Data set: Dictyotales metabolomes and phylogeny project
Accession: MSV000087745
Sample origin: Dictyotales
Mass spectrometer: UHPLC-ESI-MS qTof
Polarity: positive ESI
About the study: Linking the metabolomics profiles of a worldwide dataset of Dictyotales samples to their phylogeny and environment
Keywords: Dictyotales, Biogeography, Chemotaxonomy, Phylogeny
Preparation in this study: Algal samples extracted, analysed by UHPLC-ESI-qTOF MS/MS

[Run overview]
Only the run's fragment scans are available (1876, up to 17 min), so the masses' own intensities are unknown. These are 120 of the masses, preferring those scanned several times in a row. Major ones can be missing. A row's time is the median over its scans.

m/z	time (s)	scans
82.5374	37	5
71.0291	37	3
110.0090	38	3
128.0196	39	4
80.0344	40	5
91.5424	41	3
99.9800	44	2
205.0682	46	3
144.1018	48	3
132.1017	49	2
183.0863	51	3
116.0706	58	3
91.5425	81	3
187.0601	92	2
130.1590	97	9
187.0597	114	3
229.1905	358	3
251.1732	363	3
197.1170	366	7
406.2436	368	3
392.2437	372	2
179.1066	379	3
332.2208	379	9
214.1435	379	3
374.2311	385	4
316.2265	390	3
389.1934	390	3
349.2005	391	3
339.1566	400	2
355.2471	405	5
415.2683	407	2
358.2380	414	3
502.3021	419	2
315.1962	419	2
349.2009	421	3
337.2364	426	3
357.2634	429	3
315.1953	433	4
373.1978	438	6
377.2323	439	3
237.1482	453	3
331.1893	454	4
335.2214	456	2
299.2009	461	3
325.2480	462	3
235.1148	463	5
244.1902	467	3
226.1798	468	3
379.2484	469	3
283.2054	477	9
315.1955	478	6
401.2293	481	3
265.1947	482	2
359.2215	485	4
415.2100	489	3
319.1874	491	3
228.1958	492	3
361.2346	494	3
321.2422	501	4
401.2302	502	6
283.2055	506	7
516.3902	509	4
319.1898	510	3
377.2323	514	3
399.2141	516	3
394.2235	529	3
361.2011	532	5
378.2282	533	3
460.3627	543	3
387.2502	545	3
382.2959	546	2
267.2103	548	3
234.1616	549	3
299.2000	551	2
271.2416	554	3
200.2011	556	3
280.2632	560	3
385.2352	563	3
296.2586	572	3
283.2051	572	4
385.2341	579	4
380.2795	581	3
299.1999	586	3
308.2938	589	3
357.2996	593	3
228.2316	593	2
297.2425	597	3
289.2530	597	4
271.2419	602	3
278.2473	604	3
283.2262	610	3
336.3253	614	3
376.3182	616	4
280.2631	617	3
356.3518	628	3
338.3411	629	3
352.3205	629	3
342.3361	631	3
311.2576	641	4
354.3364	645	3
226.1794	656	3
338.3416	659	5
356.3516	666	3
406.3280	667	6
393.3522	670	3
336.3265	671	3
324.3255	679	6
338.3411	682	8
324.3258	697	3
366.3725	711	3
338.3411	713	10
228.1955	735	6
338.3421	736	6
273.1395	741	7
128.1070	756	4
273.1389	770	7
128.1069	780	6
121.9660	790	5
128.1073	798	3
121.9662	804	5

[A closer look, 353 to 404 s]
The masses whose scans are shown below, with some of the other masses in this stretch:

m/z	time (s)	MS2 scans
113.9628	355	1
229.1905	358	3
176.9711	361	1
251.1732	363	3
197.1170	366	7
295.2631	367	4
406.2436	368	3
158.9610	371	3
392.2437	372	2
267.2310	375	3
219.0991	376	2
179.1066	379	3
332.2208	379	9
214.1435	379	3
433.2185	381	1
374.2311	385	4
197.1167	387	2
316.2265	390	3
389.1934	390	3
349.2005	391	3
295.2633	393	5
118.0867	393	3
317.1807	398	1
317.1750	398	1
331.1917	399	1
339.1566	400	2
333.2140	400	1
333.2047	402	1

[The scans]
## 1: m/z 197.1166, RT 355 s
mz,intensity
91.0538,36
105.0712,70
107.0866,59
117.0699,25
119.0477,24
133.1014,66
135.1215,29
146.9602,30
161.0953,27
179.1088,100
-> Composition C11H17O3+; not identified further. A better scan would help confirm this.

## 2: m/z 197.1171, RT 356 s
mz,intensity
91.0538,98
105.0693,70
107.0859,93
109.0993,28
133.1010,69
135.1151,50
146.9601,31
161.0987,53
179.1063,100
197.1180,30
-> Ion C11H17O3+, likely [M+H]+ of C11H16O3; structure open. A better scan would help confirm this.
Annotated peaks:
- 91.0538 = C7H7+
- 105.0693 = C8H9+
- 107.0859 = C8H11+
- 133.1010 = C10H13+
- 179.1063 = C11H15O2+
- 197.1180 = C11H17O3+ (precursor)
Structure candidates for C11H16O3 [M+H]+, most likely first:
- Loliolide, CC1(C)CC(O)CC2(C)OC(=O)C=C12, p=44%
- 2-hydroxy-8-methyl-10-oxatricyclo[5.4.0.04,8]undecan-9-one, CC12C(=O)OCC3C(O)CC1CCC32, p=7%
- 8-hydroxy-5,5-dimethyl-4-oxatricyclo[5.2.1.02,6]decan-3-one, CC1(C)OC(=O)C2C3CC(O)C(C3)C21, p=5%
- CC(C)(O)C1C2CC3OC(=O)C1C3C2, p=3%
- other, p=41%

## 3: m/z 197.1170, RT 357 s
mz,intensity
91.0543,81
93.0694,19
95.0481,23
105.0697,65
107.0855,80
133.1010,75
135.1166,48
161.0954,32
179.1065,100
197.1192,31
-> Formula C11H16O3, ion [M+H]+. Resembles Loliolide (CC1(C)CC(O)CC2(C)OC(=O)C=C12) but not peak for peak; possibly an isomer. Compound class: Benzofurans.
Annotated peaks:
- 91.0543 = C7H7+
- 93.0694 = C7H9+
- 95.0481 = C6H7O+
- 105.0697 = C8H9+
- 107.0855 = C8H11+
- 133.1010 = C10H13+
- 135.1166 = C10H15+
- 161.0954 = C11H13O+
- 179.1065 = C11H15O2+
- 197.1192 = C11H17O3+ (precursor)

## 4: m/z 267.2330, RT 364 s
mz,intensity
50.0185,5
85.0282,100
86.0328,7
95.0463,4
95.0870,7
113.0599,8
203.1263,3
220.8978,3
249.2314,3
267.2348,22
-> Composition C17H31O2+; not identified further. A better scan would help confirm this.
Annotated peaks:
- 85.0282 = C4H5O2+
- 113.0599 = C6H9O2+
- 267.2348 = C17H31O2+ (precursor)
Structure candidates for C17H30O2 [M+H]+, most likely first:
- Hydroprene, CCOC(=O)C=C(C)C=CCC(C)CCCC(C)C, p=38%
- propan-2-yl 3,7,10-trimethylundeca-2,4-dienoate, CC(C=CCC(C)CCC(C)C)=CC(=O)OC(C)C, p=3%
- other, p=59%

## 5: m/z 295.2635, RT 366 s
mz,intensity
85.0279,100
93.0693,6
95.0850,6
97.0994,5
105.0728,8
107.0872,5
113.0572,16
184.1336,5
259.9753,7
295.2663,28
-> Ion formula probably C19H35O2+.
Annotated peaks:
- 85.0279 = C4H5O2+
- 93.0693 = C7H9+
- 95.0850 = C7H11+
- 295.2663 = C19H35O2+ (precursor)

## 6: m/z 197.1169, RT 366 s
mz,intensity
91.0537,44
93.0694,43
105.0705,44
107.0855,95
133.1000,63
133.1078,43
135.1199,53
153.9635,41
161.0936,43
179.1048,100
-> Mass differences fit CH2O2 + H2O to 133.1000. By mass alone: 107.0855 C8H11+, 105.0705 C8H9+, 93.0694 C7H9+, 91.0537 C7H7+. Often a marker: 91.0537 (benzyl or tropylium); isomers are possible.

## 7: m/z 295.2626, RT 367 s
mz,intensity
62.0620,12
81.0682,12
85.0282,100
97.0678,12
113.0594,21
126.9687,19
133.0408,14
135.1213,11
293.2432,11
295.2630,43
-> Composition C19H35O2+; not identified further.
Annotated peaks:
- 85.0282 = C4H5O2+
- 113.0594 = C6H9O2+
- 295.2630 = C19H35O2+ (precursor)
Structure candidates for C19H34O2 [M+H]+, most likely first:
- Sterculic acid, CCCCCCCCC1=C(CCCCCCCC(=O)O)C1, p=10%
- butan-2-yl (2E,4E)-3,7,11-trimethyldodeca-2,4-dienoate, CCC(C)OC(=O)C=C(C)C=CCC(C)CCCC(C)C, p=9%
- propan-2-yl 3,7,10,11-tetramethyldodeca-2,4-dienoate, CC(C=CCC(C)CCC(C)C(C)C)=CC(=O)OC(C)C, p=7%
- propan-2-yl 3,7,11-trimethyltrideca-2,4-dienoate, CCC(C)CCCC(C)CC=CC(C)=CC(=O)OC(C)C, p=4%
- other, p=70%

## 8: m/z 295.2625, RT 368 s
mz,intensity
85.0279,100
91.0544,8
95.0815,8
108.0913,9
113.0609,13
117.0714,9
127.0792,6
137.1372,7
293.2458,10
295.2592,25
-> Ion formula probably C19H35O2+.
Annotated peaks:
- 85.0279 = C4H5O2+
- 91.0544 = C7H7+

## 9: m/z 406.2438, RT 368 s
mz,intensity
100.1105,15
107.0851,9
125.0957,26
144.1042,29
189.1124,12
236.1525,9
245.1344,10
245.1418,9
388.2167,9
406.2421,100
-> By mass alone: 107.0851 C8H11+.

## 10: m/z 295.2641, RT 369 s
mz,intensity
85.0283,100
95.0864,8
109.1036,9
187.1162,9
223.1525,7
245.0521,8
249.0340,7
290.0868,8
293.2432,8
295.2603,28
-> Composition C19H35O2+; not identified further. A better scan would help confirm this.
Annotated peaks:
- 85.0283 = C4H5O2+
- 95.0864 = C7H11+
- 295.2603 = C19H35O2+ (precursor)
Structure candidates for C19H34O2 [M+H]+, most likely first:
- Sterculic acid, CCCCCCCCC1=C(CCCCCCCC(=O)O)C1, p=8%
- butan-2-yl (2E,4E)-3,7,11-trimethyldodeca-2,4-dienoate, CCC(C)OC(=O)C=C(C)C=CCC(C)CCCC(C)C, p=7%
- propan-2-yl 3,7,10,11-tetramethyldodeca-2,4-dienoate, CC(C=CCC(C)CCC(C)C(C)C)=CC(=O)OC(C)C, p=6%
- propan-2-yl 3,7,11-trimethyltrideca-2,4-dienoate, CCC(C)CCCC(C)CC=CC(C)=CC(=O)OC(C)C, p=4%
- other, p=75%

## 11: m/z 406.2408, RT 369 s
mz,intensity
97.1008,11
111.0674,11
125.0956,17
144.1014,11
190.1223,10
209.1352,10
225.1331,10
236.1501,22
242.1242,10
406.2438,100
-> By mass alone: 97.1008 C7H13+.

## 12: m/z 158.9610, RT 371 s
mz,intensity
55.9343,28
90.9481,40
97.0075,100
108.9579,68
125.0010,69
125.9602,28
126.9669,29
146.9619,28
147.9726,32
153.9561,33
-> Likely inorganic or metal-containing ion.

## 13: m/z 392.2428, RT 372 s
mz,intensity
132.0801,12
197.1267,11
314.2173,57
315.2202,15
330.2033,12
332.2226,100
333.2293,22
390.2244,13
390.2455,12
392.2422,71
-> Ion C22H34NO5+, likely [M+H]+ of C22H33NO5; structure open.
Annotated peaks:
- 132.0801 = C9H10N+
- 332.2226 = C20H30NO3+
- 333.2293 = C20H31NO3+•
- 392.2422 = C22H34NO5+ (precursor)

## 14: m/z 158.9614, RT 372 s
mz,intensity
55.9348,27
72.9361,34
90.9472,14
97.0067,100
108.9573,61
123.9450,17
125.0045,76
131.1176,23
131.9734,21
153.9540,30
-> Likely salt cluster ion.

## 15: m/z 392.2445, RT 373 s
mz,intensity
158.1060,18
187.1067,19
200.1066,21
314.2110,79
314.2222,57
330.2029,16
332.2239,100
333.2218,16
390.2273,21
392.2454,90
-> Ion formula probably C22H34NO5+. A better scan would help confirm this.
Annotated peaks:
- 200.1066 = C13H14NO+
- 314.2110 = C20H28NO2+
- 314.2222 = C21H30O2+•
- 332.2239 = C20H30NO3+
- 392.2454 = C22H34NO5+ (precursor)

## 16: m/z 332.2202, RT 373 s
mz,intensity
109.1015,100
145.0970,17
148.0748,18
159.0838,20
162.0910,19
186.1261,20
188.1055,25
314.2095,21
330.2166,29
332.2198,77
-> Composition C20H30NO3+; not identified further. A better scan would help confirm this.

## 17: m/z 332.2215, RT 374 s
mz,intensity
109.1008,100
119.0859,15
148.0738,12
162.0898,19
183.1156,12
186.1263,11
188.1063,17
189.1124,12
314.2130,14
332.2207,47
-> Composition C20H30NO3+; not identified further.
Annotated peaks:
- 109.1008 = C8H13+
- 119.0859 = C9H11+
- 188.1063 = C12H14NO+
- 314.2130 = C20H28NO2+
- 332.2207 = C20H30NO3+ (precursor)

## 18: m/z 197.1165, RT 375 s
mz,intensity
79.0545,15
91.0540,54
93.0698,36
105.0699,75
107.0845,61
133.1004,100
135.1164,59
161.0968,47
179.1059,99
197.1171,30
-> Tentative: Loliolide (C11H16O3, [M+H]+), CC1(C)CC(O)CC2(C)OC(=O)C=C12, or a close isomer.
Annotated peaks:
- 79.0545 = C6H7+
- 91.0540 = C7H7+
- 93.0698 = C7H9+
- 105.0699 = C8H9+
- 107.0845 = C8H11+
- 133.1004 = C10H13+
- 135.1164 = C10H15+
- 161.0968 = C11H13O+
- 179.1059 = C11H15O2+
- 197.1171 = C11H17O3+ (precursor)

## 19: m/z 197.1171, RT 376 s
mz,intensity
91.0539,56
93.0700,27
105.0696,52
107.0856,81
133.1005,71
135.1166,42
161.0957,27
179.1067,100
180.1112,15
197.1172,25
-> C11H16O3, seen as [M+H]+. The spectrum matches Loliolide, C1C(O)CC2(C)OC(=O)C=C2C1(C)C (MSI level 2).
Annotated peaks:
- 91.0539 = C7H7+
- 93.0700 = C7H9+
- 105.0696 = C8H9+
- 107.0856 = C8H11+
- 133.1005 = C10H13+
- 135.1166 = C10H15+
- 161.0957 = C11H13O+
- 179.1067 = C11H15O2+
- 197.1172 = C11H17O3+ (precursor)

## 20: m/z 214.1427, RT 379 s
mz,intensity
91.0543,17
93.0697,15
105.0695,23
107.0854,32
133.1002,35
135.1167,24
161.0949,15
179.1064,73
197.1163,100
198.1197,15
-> Ion C11H20NO3+, likely [M+NH4]+ of C11H16O3; structure open.
Annotated peaks:
- 91.0543 = C7H7+
- 93.0697 = C7H9+
- 105.0695 = C8H9+
- 107.0854 = C8H11+
- 133.1002 = C10H13+
- 135.1167 = C10H15+
- 179.1064 = C11H15O2+
- 197.1163 = C11H17O3+
Structure candidates for C11H16O3 [M+NH4]+, most likely first:
- Loliolide, CC1(C)CC(O)CC2(C)OC(=O)C=C12, p=48%
- 8-hydroxy-5,5-dimethyl-4-oxatricyclo[5.2.1.02,6]decan-3-one, CC1(C)OC(=O)C2C3CC(O)C(C3)C21, p=12%
- other, p=40%

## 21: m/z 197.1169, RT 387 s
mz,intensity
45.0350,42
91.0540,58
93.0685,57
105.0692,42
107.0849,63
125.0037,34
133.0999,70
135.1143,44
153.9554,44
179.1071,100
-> Tentatively Loliolide, CC1(C)CC(O)CC2(C)OC(=O)C=C12 (C11H16O3, [M+H]+). Much of the strong signal is not assigned to this ion.

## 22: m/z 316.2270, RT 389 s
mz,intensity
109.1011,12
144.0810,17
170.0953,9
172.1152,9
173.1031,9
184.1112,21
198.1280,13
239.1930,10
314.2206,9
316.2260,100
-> Composition C20H30NO2+; not identified further.

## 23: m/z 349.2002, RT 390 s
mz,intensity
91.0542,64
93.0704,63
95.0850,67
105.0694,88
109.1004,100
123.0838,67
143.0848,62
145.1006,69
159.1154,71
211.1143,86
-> Ion C20H29O5+, likely [M+H]+ of C20H28O5; structure open.

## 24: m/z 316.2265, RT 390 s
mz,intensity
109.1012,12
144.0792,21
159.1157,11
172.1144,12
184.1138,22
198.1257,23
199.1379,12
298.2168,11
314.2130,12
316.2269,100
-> Composition C20H30NO2+; not identified further.

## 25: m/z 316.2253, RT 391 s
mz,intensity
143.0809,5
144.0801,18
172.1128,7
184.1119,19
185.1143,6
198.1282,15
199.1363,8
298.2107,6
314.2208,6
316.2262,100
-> Ion formula probably C20H30NO2+.

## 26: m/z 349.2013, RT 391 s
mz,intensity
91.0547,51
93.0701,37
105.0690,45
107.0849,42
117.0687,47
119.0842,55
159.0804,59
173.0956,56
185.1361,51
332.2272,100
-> Ion C20H29O5+, likely [M+H]+ of C20H28O5; structure open.

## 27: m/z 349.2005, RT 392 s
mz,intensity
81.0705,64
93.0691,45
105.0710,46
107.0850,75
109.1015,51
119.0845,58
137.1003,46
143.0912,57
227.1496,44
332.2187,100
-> Ion C20H29O5+, likely [M+H]+ of C20H28O5; structure open. Much of the strong signal is not assigned to this ion.

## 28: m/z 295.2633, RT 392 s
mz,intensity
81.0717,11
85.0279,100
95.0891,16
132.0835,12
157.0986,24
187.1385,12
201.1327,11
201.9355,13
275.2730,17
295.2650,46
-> Ion formula probably C19H35O2+.
Annotated peaks:
- 85.0279 = C4H5O2+
- 295.2650 = C19H35O2+ (precursor)
Structure candidates for C19H34O2 [M+H]+, most likely first:
- 6-methyl-2-tridecyl-2,3-dihydropyran-4-one, CCCCCCCCCCCCCC1CC(=O)C=C(C)O1, p=14%
- other, p=86%

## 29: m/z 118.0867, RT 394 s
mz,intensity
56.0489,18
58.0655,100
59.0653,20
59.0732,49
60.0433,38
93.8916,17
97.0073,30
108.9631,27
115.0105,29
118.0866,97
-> Composition C5H12NO2+; not identified further. A better scan would help confirm this.
Annotated peaks:
- 56.0489 = C3H6N+
- 58.0655 = C3H8N+
- 118.0866 = C5H12NO2+ (precursor)

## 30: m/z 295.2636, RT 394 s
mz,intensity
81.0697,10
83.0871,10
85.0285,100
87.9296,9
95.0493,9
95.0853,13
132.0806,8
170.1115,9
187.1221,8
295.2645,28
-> Ion formula probably C19H35O2+.
Annotated peaks:
- 81.0697 = C6H9+
- 85.0285 = C4H5O2+
- 95.0493 = C6H7O+
- 95.0853 = C7H11+
- 295.2645 = C19H35O2+ (precursor)
Structure candidates for C19H34O2 [M+H]+, most likely first:
- 6-methyl-2-tridecyl-2,3-dihydropyran-4-one, CCCCCCCCCCCCCC1CC(=O)C=C(C)O1, p=14%
- other, p=86%

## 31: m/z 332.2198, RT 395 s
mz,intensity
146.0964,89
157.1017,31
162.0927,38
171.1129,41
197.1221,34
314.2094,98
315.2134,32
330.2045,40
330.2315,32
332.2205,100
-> Mass differences fit H2O to 314.2094.

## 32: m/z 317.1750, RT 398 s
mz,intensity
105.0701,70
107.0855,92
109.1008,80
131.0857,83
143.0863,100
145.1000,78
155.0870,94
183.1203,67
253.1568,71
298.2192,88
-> Ion formula probably C19H25O4+.

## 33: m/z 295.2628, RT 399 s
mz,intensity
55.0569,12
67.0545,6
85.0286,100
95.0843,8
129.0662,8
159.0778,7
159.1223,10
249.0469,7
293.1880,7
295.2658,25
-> Ion formula probably C19H35O2+.
Annotated peaks:
- 67.0545 = C5H7+
- 85.0286 = C4H5O2+
- 295.2658 = C19H35O2+ (precursor)
Structure candidates for C19H34O2 [M+H]+, most likely first:
- 6-methyl-2-tridecyl-2,3-dihydropyran-4-one, CCCCCCCCCCCCCC1CC(=O)C=C(C)O1, p=18%
- other, p=82%

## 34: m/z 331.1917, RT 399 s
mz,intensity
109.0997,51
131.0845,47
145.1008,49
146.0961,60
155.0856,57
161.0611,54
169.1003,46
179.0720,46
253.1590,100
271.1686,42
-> By mass alone: 169.1003 C13H13+, 155.0856 C12H11+, 146.0961 C10H12N+, 145.1008 C11H13+.

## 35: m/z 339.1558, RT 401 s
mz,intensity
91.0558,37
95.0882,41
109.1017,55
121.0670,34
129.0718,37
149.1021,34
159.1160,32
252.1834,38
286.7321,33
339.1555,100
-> Ion formula probably C19H24NaO4+. Much of the strong signal is not assigned to this ion.

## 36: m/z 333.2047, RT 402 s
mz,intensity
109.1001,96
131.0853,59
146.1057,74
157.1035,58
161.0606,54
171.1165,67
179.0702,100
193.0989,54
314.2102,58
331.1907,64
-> Ion C20H29O4+, likely [M+H]+ of C20H28O4; structure open.

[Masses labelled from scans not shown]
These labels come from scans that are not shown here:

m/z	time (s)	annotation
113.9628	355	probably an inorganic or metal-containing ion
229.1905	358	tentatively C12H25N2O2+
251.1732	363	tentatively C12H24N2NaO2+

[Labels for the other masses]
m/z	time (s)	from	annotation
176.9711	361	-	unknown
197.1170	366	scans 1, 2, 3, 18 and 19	putatively Loliolide, C11H16O3 [M+H]+
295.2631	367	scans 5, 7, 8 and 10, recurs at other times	tentatively C19H35O2+ (perhaps background, or a peak's tail)
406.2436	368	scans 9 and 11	unknown
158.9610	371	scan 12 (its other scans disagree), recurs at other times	probably an inorganic or metal-containing ion (perhaps background, or a peak's tail)
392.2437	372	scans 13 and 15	probably C22H33NO5 [M+H]+
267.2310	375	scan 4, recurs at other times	probably C17H31O2+ (perhaps background, or a peak's tail)
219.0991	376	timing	probably [M+Na]+ of the molecule that gives 214.1435 (C11H16O3)
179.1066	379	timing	probably [M+H-H2O]+ of the molecule that gives 214.1435 (C11H16O3)
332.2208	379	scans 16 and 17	probably C20H30NO3+
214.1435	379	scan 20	probably C11H16O3 [M+NH4]+
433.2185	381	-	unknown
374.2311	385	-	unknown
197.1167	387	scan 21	tentatively Loliolide, C11H16O3 [M+H]+ (the spectrum may be mixed)
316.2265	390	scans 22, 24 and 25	probably C20H30NO2+
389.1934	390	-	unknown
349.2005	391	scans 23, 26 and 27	probably C20H28O5 [M+H]+
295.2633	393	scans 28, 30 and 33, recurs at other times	tentatively C19H35O2+ (perhaps background, or a peak's tail)
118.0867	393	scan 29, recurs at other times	probably C5H12NO2+ (perhaps background, or a peak's tail)
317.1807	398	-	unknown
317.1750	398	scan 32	tentatively C19H25O4+
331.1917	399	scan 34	unknown
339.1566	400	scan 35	tentatively C19H24NaO4+ (the spectrum may be mixed)
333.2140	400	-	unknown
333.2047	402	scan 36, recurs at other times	probably C20H28O4 [M+H]+ (perhaps background, or a peak's tail)

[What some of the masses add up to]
- At 379 s, 3 masses probably come from one molecule, C11H16O3: 214.1435 [M+NH4]+, 219.0991 [M+Na]+ and 179.1066 [M+H-H2O]+.